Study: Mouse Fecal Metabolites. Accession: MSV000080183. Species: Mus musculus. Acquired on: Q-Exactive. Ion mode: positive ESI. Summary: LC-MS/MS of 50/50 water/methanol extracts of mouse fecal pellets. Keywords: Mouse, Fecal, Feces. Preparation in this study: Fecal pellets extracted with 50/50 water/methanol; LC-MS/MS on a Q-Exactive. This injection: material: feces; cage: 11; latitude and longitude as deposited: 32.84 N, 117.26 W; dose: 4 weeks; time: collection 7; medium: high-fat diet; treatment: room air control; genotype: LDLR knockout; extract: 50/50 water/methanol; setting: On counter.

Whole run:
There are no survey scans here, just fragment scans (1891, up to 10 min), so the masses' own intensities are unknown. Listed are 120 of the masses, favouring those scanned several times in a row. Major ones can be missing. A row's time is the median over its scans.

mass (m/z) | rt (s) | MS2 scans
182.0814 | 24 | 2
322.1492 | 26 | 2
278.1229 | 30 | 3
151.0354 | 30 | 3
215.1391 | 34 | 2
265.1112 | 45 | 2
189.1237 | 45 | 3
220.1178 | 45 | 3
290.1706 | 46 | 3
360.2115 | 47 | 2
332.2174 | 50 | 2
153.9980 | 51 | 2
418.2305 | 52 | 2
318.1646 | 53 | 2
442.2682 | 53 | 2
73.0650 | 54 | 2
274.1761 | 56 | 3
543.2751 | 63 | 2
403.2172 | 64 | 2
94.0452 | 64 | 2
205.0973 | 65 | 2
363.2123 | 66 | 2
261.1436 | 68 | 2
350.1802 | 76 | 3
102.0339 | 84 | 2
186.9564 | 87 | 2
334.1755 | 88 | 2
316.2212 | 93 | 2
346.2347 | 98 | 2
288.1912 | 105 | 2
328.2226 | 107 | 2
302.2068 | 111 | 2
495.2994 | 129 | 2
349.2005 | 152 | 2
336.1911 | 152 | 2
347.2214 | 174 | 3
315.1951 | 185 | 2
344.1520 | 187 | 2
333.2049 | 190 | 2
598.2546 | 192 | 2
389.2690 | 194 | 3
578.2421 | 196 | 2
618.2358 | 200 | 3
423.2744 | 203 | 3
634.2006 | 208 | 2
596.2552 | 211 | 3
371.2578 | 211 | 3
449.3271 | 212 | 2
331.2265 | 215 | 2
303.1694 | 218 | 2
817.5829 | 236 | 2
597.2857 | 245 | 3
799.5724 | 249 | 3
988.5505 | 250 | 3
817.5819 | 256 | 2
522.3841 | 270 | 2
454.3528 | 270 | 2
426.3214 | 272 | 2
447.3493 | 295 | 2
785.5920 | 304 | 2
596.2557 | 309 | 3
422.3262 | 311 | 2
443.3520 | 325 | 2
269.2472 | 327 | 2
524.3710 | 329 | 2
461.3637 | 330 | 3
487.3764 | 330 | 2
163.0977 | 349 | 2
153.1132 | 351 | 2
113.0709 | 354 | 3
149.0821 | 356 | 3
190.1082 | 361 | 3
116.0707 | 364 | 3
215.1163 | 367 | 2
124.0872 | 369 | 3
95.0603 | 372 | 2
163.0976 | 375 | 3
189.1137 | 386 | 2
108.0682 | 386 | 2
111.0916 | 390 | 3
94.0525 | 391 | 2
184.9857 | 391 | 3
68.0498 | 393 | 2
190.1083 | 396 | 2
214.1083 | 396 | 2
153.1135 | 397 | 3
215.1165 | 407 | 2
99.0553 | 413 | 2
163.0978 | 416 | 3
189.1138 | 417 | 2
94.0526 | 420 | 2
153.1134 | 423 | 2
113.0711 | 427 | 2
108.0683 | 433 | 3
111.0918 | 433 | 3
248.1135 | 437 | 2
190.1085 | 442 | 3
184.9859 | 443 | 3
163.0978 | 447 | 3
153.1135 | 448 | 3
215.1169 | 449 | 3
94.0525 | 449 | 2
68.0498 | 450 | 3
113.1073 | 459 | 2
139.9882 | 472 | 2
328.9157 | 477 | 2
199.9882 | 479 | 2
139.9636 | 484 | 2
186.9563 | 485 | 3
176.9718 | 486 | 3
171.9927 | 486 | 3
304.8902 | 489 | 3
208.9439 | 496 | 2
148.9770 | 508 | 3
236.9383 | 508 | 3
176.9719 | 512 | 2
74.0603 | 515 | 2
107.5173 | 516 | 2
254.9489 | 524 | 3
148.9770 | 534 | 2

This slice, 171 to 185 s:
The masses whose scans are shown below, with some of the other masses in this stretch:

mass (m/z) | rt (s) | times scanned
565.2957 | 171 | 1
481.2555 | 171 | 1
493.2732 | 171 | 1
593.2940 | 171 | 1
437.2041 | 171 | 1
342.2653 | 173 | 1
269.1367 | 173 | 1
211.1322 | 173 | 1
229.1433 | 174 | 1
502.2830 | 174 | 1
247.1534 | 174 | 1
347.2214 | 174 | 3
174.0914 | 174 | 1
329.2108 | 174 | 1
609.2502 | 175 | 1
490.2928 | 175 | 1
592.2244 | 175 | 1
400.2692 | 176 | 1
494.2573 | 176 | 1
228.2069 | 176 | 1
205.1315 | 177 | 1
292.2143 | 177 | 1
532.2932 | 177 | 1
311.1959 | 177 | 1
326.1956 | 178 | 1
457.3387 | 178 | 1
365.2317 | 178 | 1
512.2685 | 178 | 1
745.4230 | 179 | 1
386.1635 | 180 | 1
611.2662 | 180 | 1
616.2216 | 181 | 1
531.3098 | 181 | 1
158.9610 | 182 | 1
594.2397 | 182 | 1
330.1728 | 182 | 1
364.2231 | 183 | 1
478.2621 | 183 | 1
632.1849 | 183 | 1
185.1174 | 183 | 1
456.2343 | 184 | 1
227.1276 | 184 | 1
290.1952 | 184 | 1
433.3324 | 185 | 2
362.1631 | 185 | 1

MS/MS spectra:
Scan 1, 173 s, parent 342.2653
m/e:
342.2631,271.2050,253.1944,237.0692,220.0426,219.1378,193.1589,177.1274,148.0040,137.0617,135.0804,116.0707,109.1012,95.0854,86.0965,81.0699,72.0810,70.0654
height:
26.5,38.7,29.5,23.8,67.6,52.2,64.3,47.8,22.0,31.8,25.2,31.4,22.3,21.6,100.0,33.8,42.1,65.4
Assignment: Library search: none. Formula: undetermined. By mass alone: 116.0707 C5H10NO2+, 109.1012 C8H13+, 95.0854 C7H11+, 86.0965 C5H12N+, 81.0699 C6H9+, 72.0810 C4H10N+, 70.0654 C4H8N+. Possible markers: 86.0965 (leucine or isoleucine immonium), 70.0654 (proline immonium).

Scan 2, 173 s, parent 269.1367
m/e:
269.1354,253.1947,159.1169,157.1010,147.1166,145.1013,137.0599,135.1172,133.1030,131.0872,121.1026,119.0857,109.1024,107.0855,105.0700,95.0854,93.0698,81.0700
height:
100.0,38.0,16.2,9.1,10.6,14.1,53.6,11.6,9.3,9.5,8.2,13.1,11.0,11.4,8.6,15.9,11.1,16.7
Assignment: Ion C12H22NaO5+, likely [M+Na]+ of C12H22O5; structure open.
Assigned peaks:
- 81.0700 C6H9+
- 93.0698 C7H9+
- 95.0854 C7H11+
- 105.0700 C8H9+
- 107.0855 C8H11+
- 109.1024 C8H13+
- 119.0857 C9H11+
- 135.1172 C10H15+
- 137.0599 C8H9O2+
- 145.1013 C11H13+
- 147.1166 C11H15+
- 269.1354 precursor

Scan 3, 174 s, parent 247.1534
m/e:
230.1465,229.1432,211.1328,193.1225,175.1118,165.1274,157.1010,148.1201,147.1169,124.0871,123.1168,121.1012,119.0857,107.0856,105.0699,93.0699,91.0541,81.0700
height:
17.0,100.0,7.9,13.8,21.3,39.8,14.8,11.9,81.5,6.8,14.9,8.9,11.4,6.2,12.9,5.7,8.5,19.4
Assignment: Appears at about the same time as scan 2, and the two masses fit one molecule, C12H22O5, as [M+Na]+ there and [M+H]+ here. So this ion is probably C12H23O5+.
Assigned peaks:
- 81.0700 C6H9+
- 91.0541 C7H7+
- 93.0699 C7H9+
- 105.0699 C8H9+
- 107.0856 C8H11+
- 119.0857 C9H11+
- 121.1012 C9H13+
- 123.1168 C9H15+
- 147.1169 C11H15+
- 157.1010 C12H13+
- 165.1274 C11H17O+
- 175.1118 C12H15O+
- 193.1225 C12H17O2+
- 211.1328 C12H19O3+
- 229.1432 C12H21O4+
Ranked candidates for C12H22O5 [M+H]+:
- 3-hydroxydodecanedioic acid, O=C(O)CCCCCCCCC(O)CC(=O)O 0.43
- 6-hydroxydodecanedioic acid, O=C(O)CCCCCC(O)CCCCC(=O)O 0.08
- 5-hydroxydodecanedioic acid, O=C(O)CCCCCCC(O)CCCC(=O)O 0.05
- not listed 0.44

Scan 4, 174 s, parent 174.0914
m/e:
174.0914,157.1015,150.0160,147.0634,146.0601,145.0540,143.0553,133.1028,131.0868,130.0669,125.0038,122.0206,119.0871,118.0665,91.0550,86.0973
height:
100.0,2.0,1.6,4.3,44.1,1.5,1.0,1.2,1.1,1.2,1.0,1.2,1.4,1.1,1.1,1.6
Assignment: Ion C11H12NO+, likely [M+H]+ of C11H11NO; structure open.
Assigned peaks:
- 146.0601 C9H8NO+
- 174.0914 precursor

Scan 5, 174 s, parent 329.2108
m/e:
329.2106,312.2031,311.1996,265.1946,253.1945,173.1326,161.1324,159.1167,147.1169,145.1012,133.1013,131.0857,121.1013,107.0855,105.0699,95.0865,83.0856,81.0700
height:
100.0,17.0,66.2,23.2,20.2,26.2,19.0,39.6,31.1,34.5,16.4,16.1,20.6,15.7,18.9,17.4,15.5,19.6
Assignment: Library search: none. Formula: undetermined. Precursor loses H2O to 311.1996, CH2O2 + H2O to 265.1946. By mass alone: 173.1326 C13H17+, 161.1324 C12H17+, 159.1167 C12H15+, 147.1169 C11H15+, 145.1012 C11H13+, 133.1013 C10H13+, 131.0857 C10H11+, 121.1013 C9H13+, 107.0855 C8H11+, 105.0699 C8H9+, 95.0865 C7H11+, 83.0856 C6H11+, 81.0700 C6H9+.

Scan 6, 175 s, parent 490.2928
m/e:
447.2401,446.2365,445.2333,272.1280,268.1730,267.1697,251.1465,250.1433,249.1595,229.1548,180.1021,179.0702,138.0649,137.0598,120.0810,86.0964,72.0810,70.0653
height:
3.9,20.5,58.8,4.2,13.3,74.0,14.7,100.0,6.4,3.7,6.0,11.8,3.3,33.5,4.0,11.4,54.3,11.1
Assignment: Tentative composition C26H40N3O6+.
Assigned peaks:
- 70.0653 C4H8N+
- 72.0810 C4H10N+
- 86.0964 C5H12N+
- 137.0598 C8H9O2+
- 179.0702 C10H11O3+
- 180.1021 C10H14NO2+
- 249.1595 C14H21N2O2+
- 250.1433 C14H20NO3+
- 267.1697 C14H23N2O3+
- 272.1280 C16H18NO3+
- 445.2333 C24H33N2O6+

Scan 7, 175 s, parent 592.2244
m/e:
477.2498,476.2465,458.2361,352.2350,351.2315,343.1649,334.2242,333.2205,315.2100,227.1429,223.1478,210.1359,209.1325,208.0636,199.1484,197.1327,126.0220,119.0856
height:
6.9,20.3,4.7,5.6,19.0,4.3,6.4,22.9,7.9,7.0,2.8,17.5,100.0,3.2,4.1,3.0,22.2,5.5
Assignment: The ion is C26H42NO10S2+. Class: Steroids and steroid derivatives.
Assigned peaks:
- 119.0856 C9H11+
- 126.0220 C2H8NO3S+
- 199.1484 C15H19+
- 209.1325 C16H17+
- 227.1429 C16H19O+
- 315.2100 C24H27+
- 333.2205 C24H29O+
- 351.2315 C24H31O2+

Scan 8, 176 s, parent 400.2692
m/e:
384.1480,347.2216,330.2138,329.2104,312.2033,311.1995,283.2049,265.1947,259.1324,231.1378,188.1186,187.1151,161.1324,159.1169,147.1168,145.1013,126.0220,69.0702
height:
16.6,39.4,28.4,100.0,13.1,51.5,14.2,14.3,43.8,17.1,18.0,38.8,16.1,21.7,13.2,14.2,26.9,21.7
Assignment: Ion C21H38NO6+, likely [M+NH4]+ of C21H34O6; structure open. Class: Steroids and steroid derivatives. A better scan would help confirm this.
Assigned peaks:
- 69.0702 C5H9+
- 145.1013 C11H13+
- 147.1168 C11H15+
- 159.1169 C12H15+
- 161.1324 C12H17+
- 265.1947 C20H25+
- 283.2049 C20H27O+
- 311.1995 C21H27O2+
- 329.2104 C21H29O3+
- 347.2216 C21H31O4+

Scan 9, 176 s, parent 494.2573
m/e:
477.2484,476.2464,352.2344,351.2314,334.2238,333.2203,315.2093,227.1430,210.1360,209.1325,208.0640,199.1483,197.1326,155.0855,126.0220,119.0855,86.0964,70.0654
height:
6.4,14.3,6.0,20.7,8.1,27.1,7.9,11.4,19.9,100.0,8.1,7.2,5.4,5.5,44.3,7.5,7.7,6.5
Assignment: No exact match. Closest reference: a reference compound, CC(CCC(=O)NCCS(=O)(=O)O)C1CCC2C3C=CC4CC(=O)CCC4(C)C3CC(O)C12C ([M+H]+ 496.2727), shifted by -2.0157 (-H2). Likely C26H39NO6S, observed as [M+H]+. The scaffold is a hypothesis.
Assigned peaks:
- 70.0654 C4H8N+
- 86.0964 C5H12N+
- 119.0855 C9H11+
- 126.0220 C2H8NO3S+
- 155.0855 C12H11+
- 197.1326 C15H17+
- 199.1483 C15H19+
- 208.0640 C7H14NO4S+
- 209.1325 C16H17+
- 227.1430 C16H19O+
- 315.2093 C24H27+
- 333.2203 C24H29O+
- 351.2314 C24H31O2+
- 476.2464 C26H38NO5S+

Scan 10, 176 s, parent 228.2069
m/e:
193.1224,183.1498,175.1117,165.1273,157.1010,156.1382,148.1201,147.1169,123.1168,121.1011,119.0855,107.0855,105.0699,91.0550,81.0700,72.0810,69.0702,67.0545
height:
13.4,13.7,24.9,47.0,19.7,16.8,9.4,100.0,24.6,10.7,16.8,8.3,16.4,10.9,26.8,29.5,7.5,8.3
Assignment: Tentative composition C12H26N3O+. This spectrum alone may not be enough to confirm it.

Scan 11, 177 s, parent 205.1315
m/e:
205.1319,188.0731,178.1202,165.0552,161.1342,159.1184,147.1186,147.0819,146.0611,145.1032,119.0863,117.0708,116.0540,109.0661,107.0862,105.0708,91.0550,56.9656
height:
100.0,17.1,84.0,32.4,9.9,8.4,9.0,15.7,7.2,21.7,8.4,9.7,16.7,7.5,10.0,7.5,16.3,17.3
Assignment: Tentative composition C10H18N2NaO+. A better scan would help confirm this.

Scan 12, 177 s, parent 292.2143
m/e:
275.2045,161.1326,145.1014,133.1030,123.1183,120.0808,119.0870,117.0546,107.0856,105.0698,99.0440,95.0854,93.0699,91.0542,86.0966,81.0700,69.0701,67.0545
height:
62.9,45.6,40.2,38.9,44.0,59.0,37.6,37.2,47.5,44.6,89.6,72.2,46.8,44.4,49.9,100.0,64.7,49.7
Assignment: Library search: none. Formula: undetermined. By mass alone: 91.0542 C7H7+, 86.0966 C5H12N+, 81.0700 C6H9+, 69.0701 C5H9+, 67.0545 C5H7+. Possible markers: 91.0542 (benzyl or tropylium), 86.0966 (leucine or isoleucine immonium).

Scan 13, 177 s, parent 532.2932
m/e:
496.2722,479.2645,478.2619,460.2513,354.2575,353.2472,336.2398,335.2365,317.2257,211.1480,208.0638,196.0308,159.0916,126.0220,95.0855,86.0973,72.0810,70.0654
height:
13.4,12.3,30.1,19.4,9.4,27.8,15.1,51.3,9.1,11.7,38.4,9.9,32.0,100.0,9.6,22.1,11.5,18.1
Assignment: Ion C26H46NO8S+, likely [M+H]+ of C26H45NO8S; structure open. Class: Steroids and steroid derivatives.
Assigned peaks:
- 70.0654 C4H8N+
- 72.0810 C4H10N+
- 86.0973 C5H12N+
- 95.0855 C7H11+
- 126.0220 C2H8NO3S+
- 208.0638 C7H14NO4S+
- 211.1480 C16H19+
- 317.2257 C24H29+
- 335.2365 C24H31O+
- 353.2472 C24H33O2+
- 460.2513 C26H38NO4S+
- 478.2619 C26H40NO5S+
- 496.2722 C26H42NO6S+
Ranked candidates for C26H45NO8S [M+H]+:
- CC(CCC(=O)NCCS(=O)(=O)O)C1CCC2(O)C3C(O)CC4CC(O)CC(O)C4(C)C3CCC12C 0.04
- CC(CCC(=O)NCCS(=O)(=O)O)C1CCC2C3C(O)C(O)C4CC(O)CCC4(C)C3CC(O)C12C (in silico) 0.03
- CC(CCC(=O)NCCS(=O)(=O)O)C1C(O)CC2C3C(O)C(O)C4CC(O)CCC4(C)C3CCC21C (in silico) 0.03
- not listed 0.90

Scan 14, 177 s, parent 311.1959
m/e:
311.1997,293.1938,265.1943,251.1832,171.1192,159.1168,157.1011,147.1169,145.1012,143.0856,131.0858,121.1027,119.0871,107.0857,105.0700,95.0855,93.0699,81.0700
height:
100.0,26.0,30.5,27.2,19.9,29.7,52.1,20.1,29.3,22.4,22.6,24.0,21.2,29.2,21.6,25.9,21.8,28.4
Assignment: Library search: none. Formula: undetermined. By mass alone: 159.1168 C12H15+, 157.1011 C12H13+, 147.1169 C11H15+, 145.1012 C11H13+, 143.0856 C11H11+, 131.0858 C10H11+, 107.0857 C8H11+, 105.0700 C8H9+, 95.0855 C7H11+, 93.0699 C7H9+, 81.0700 C6H9+.

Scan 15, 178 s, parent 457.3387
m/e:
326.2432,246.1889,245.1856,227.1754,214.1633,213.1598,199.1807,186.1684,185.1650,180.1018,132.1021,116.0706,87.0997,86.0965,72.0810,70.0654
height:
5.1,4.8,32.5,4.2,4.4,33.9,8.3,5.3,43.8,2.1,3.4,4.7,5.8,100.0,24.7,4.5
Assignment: Ion C23H45N4O5+, likely [M+H]+ of C23H44N4O5; structure open.
Assigned peaks:
- 70.0654 C4H8N+
- 72.0810 C4H10N+
- 86.0965 C5H12N+
- 116.0706 C5H10NO2+
- 185.1650 C10H21N2O+
- 199.1807 C11H23N2O+
- 213.1598 C11H21N2O2+
- 227.1754 C12H23N2O2+
- 245.1856 C12H25N2O3+
- 326.2432 C17H32N3O3+

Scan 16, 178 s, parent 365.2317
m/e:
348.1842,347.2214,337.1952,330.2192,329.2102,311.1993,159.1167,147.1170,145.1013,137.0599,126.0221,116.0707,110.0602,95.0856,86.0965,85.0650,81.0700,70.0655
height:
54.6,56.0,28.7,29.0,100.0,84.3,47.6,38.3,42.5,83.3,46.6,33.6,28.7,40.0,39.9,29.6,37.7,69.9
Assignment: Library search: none. Formula: undetermined. Precursor loses H2O to 347.2214, 2 H2O to 329.2102, 3 H2O to 311.1993. By mass alone: 159.1167 C12H15+, 147.1170 C11H15+, 145.1013 C11H13+, 116.0707 C5H10NO2+, 95.0856 C7H11+, 86.0965 C5H12N+, 81.0700 C6H9+, 70.0655 C4H8N+. Possible markers: 86.0965 (leucine or isoleucine immonium), 70.0655 (proline immonium).

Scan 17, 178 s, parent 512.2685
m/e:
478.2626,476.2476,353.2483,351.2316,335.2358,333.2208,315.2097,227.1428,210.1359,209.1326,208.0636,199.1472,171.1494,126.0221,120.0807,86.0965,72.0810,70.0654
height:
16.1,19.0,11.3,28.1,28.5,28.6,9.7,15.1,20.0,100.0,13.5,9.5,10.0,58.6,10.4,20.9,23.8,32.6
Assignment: Tentative composition C26H42NO7S+. Class: Steroids and steroid derivatives.
Assigned peaks:
- 70.0654 C4H8N+
- 72.0810 C4H10N+
- 86.0965 C5H12N+
- 120.0807 C8H10N+
- 126.0221 C2H8NO3S+
- 199.1472 C15H19+
- 208.0636 C7H14NO4S+
- 209.1326 C16H17+
- 227.1428 C16H19O+
- 315.2097 C24H27+
- 333.2208 C24H29O+
- 335.2358 C24H31O+
- 351.2316 C24H31O2+
- 476.2476 C26H38NO5S+

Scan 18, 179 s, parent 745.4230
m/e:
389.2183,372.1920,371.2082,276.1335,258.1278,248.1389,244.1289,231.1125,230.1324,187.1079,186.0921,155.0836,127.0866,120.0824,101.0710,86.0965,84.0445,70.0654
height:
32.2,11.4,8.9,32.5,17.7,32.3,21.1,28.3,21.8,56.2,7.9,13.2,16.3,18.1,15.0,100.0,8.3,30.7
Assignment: Tentative composition C36H57N8O9+. Class: Polypeptides.
Assigned peaks:
- 70.0654 C4H8N+
- 84.0445 C4H6NO+
- 86.0965 C5H12N+
- 101.0710 C4H9N2O+
- 127.0866 C6H11N2O+
- 186.0921 C12H12NO+
- 187.1079 C8H15N2O3+
- 231.1125 C13H15N2O2+
- 248.1389 C13H18N3O2+
- 276.1335 C14H18N3O3+

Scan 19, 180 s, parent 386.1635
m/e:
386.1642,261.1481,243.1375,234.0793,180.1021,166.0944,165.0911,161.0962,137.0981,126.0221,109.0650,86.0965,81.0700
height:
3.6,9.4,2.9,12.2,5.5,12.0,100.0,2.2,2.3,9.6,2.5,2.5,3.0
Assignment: Tentatively alpha-CEHC taurine, Cc1c(C)c2c(c(C)c1O)CCC(C)(CCC(=O)NCCS(=O)(=O)O)O2 (C18H27NO6S, [M+H]+). Class: Benzopyrans.
Assigned peaks:
- 126.0221 C2H8NO3S+
- 165.0911 C10H13O2+
- 180.1021 C10H14NO2+
- 234.0793 C9H16NO4S+
- 261.1481 C16H21O3+
- 386.1642 precursor
Ranked candidates for C18H27NO6S [M+H]+:
- alpha-CEHC taurine, Cc1c(C)c2c(c(C)c1O)CCC(C)(CCC(=O)NCCS(=O)(=O)O)O2 0.67
- not listed 0.33

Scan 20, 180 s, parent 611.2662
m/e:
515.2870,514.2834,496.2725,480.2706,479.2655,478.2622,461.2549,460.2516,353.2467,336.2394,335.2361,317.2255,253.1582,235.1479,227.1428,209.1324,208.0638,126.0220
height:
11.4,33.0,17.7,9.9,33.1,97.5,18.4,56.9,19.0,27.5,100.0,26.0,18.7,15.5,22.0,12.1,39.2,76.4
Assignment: Ion C26H47N2O10S2+, likely [M+NH4]+ of C26H43NO10S2; structure open. Class: Steroids and steroid derivatives.
Assigned peaks:
- 126.0220 C2H8NO3S+
- 208.0638 C7H14NO4S+
- 227.1428 C16H19O+
- 460.2516 C22H38NO9+
- 496.2725 C23H46NO6S2+
- 514.2834 C26H44NO7S+

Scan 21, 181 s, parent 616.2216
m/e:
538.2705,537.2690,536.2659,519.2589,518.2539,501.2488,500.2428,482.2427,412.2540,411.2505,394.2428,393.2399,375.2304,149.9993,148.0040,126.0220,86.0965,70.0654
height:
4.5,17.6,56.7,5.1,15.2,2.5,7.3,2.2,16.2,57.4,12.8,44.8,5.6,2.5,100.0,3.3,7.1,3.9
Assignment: Comes out with scan 20, and the two masses fit one molecule, C26H43NO10S2, as [M+NH4]+ there and [M+Na]+ here. So this ion is probably C26H43NNaO10S2+.
Assigned peaks:
- 86.0965 C5H12N+
- 411.2505 C24H36NaO4+
- 518.2539 C26H41NNaO6S+
- 536.2659 C26H43NNaO7S+
Ranked candidates for C26H43NO10S2 [M+Na]+:
- CC(CCC(=O)NCCS(=O)(=O)O)C1CCC2C3C(=O)CC4CC(OS(=O)(=O)O)CCC4(C)C3CC(O)C12C (in silico) 0.07
- CC(CCC(=O)NCCS(=O)(=O)O)C1CCC2C3C(OS(=O)(=O)O)CC4CC(=O)CCC4(C)C3CC(O)C12C (in silico) 0.04
- not listed 0.89

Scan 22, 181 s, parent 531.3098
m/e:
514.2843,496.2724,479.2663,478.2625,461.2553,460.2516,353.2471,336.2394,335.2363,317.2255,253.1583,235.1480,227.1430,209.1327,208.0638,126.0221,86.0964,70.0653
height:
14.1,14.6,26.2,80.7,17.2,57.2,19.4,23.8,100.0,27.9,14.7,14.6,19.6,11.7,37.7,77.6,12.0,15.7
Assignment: Ion C26H47N2O7S+, likely [M+NH4]+ of C26H43NO7S; structure open. Class: Steroids and steroid derivatives.
Assigned peaks:
- 70.0653 C4H8N+
- 86.0964 C5H12N+
- 126.0221 C2H8NO3S+
- 208.0638 C7H14NO4S+
- 227.1430 C16H19O+
- 460.2516 C26H38NO4S+
- 478.2625 C26H40NO5S+
- 496.2724 C26H42NO6S+
- 514.2843 C26H44NO7S+
Ranked candidates for C26H43NO7S [M+NH4]+:
- 7-oxo-taurodeoxycholate, CC(CCC(=O)NCCS(=O)(=O)O)C1CCC2C3C(=O)CC4CC(O)CCC4(C)C3CC(O)C12C 0.44
- not listed 0.56

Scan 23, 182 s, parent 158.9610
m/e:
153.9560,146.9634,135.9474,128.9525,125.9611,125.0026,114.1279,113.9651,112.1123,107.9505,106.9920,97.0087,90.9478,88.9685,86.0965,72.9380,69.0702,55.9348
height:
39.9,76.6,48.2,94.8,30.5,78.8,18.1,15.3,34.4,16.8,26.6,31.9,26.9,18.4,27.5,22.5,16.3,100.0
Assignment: Reads as inorganic or metal-containing ion.

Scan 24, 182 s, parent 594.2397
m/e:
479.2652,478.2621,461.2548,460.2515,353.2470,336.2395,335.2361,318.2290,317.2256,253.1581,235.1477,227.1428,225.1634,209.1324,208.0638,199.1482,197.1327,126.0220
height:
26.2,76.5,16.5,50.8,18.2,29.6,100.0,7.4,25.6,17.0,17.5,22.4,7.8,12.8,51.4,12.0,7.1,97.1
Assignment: Appears at about the same time as scan 20, and the two masses fit one molecule, C26H43NO10S2, as [M+NH4]+ there and [M+H]+ here. The ion is then C26H44NO10S2+.
Assigned peaks:
- 126.0220 C2H8NO3S+
- 197.1327 C15H17+
- 199.1482 C15H19+
- 208.0638 C7H14NO4S+
- 209.1324 C16H17+
- 225.1634 C17H21+
- 227.1428 C16H19O+
- 235.1477 C18H19+
- 253.1581 C18H21O+
- 317.2256 C24H29+
- 335.2361 C24H31O+
- 353.2470 C24H33O2+
- 460.2515 C22H38NO9+
Ranked candidates for C26H43NO10S2 [M+H]+:
- CC(CCC(=O)NCCS(=O)(=O)O)C1CCC2C3C(=O)CC4CC(OS(=O)(=O)O)CCC4(C)C3CC(O)C12C (in silico) 0.04
- CC(CCC(=O)NCCS(=O)(=O)O)C1CCC2C3C(OS(=O)(=O)O)CC4CC(=O)CCC4(C)C3CC(O)C12C (in silico) 0.03
- CC(CCC(=O)NCCS(=O)(=O)O)C1CCC2C3C(O)CC4CC(=O)CCC4(C)C3CC(OS(=O)(=O)O)C12C (in silico) 0.03
- not listed 0.90

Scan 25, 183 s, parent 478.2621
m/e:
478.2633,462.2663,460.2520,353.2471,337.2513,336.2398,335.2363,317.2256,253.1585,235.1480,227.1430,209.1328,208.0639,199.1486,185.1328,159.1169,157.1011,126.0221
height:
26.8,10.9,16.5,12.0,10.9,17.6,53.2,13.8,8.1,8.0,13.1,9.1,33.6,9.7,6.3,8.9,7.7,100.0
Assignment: Elutes with scan 22, and together they fit one molecule, C26H43NO7S, as [M+NH4]+ there and [M+H-2H2O]+ here. The ion is then C26H40NO5S+.
Assigned peaks:
- 126.0221 C2H8NO3S+
- 157.1011 C12H13+
- 159.1169 C12H15+
- 185.1328 C14H17+
- 199.1486 C15H19+
- 208.0639 C7H14NO4S+
- 209.1328 C16H17+
- 227.1430 C16H19O+
- 235.1480 C18H19+
- 253.1585 C18H21O+
- 317.2256 C24H29+
- 335.2363 C24H31O+
- 337.2513 C24H33O+
- 353.2471 C24H33O2+
- 460.2520 C26H38NO4S+
- 478.2633 precursor

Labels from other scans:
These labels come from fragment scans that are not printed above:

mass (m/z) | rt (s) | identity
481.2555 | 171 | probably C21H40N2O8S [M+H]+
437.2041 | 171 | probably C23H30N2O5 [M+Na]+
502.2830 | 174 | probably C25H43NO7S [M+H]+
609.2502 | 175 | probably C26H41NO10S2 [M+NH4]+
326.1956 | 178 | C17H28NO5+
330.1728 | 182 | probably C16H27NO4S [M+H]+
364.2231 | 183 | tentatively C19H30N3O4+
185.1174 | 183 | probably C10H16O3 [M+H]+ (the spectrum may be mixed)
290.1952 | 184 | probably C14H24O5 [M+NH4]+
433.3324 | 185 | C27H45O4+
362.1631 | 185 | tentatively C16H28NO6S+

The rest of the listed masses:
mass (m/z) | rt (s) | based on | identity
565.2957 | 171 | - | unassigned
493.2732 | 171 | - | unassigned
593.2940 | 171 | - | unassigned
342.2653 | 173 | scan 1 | unassigned
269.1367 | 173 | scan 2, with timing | probably [M+Na]+ of the molecule that gives 247.1534 (C12H22O5)
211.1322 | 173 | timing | probably [M+H-2H2O]+ of the molecule that gives 247.1534 (C12H22O5)
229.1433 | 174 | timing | probably [M+H-H2O]+ of the molecule that gives 247.1534 (C12H22O5)
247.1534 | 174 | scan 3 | probably C12H22O5 [M+H]+
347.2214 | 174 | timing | probably [M+H-2H2O]+ of the molecule that gives 400.2692 (C21H34O6)
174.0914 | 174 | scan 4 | probably C11H11NO [M+H]+
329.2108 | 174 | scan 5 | unassigned
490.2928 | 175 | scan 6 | tentatively C26H40N3O6+
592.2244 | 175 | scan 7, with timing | probably [M+H]+ of the molecule that gives 609.2502 (C26H41NO10S2)
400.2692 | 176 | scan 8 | probably C21H34O6 [M+NH4]+
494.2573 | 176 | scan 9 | probably C26H39NO6S [M+H]+
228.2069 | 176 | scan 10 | tentatively C12H26N3O+
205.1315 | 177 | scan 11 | tentatively C10H18N2NaO+
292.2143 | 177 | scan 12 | unassigned
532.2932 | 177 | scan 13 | probably C26H45NO8S [M+H]+
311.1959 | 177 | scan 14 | unassigned
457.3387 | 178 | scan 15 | probably C23H44N4O5 [M+H]+
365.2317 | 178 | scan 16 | unassigned
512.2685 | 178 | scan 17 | tentatively C26H42NO7S+
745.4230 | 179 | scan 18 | tentatively C36H57N8O9+
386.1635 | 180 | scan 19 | tentatively alpha-CEHC taurine, C18H27NO6S [M+H]+
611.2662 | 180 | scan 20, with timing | probably [M+NH4]+ of the molecule that gives 594.2397 (C26H43NO10S2)
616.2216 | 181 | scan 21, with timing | probably [M+Na]+ of the molecule that gives 594.2397 (C26H43NO10S2)
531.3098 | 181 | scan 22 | probably C26H43NO7S [M+NH4]+
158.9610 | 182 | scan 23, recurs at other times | probably an inorganic or metal-containing ion (perhaps background, or a peak's tail)
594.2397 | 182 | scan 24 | probably C26H43NO10S2 [M+H]+
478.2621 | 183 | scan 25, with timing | probably [M+H-2H2O]+ of the molecule that gives 531.3098 (C26H43NO7S)
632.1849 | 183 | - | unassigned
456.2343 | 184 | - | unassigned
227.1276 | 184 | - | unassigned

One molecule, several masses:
- At 174 s, 4 masses probably come from one molecule, C12H22O5: 247.1534 [M+H]+, 269.1367 [M+Na]+, 229.1433 [M+H-H2O]+ and 211.1322 [M+H-2H2O]+.
- At 175 s, 2 masses probably come from one molecule, C26H41NO10S2: 609.2502 [M+NH4]+ and 592.2244 [M+H]+.
- At 176 s, 2 masses probably come from one molecule, C21H34O6: 400.2692 [M+NH4]+ and 347.2214 [M+H-2H2O]+.
- At 181 s, 2 masses probably come from one molecule, C26H43NO7S: 531.3098 [M+NH4]+ and 478.2621 [M+H-2H2O]+.
- At 182 s, 3 masses probably come from one molecule, C26H43NO10S2: 594.2397 [M+H]+, 616.2216 [M+Na]+ and 611.2662 [M+NH4]+.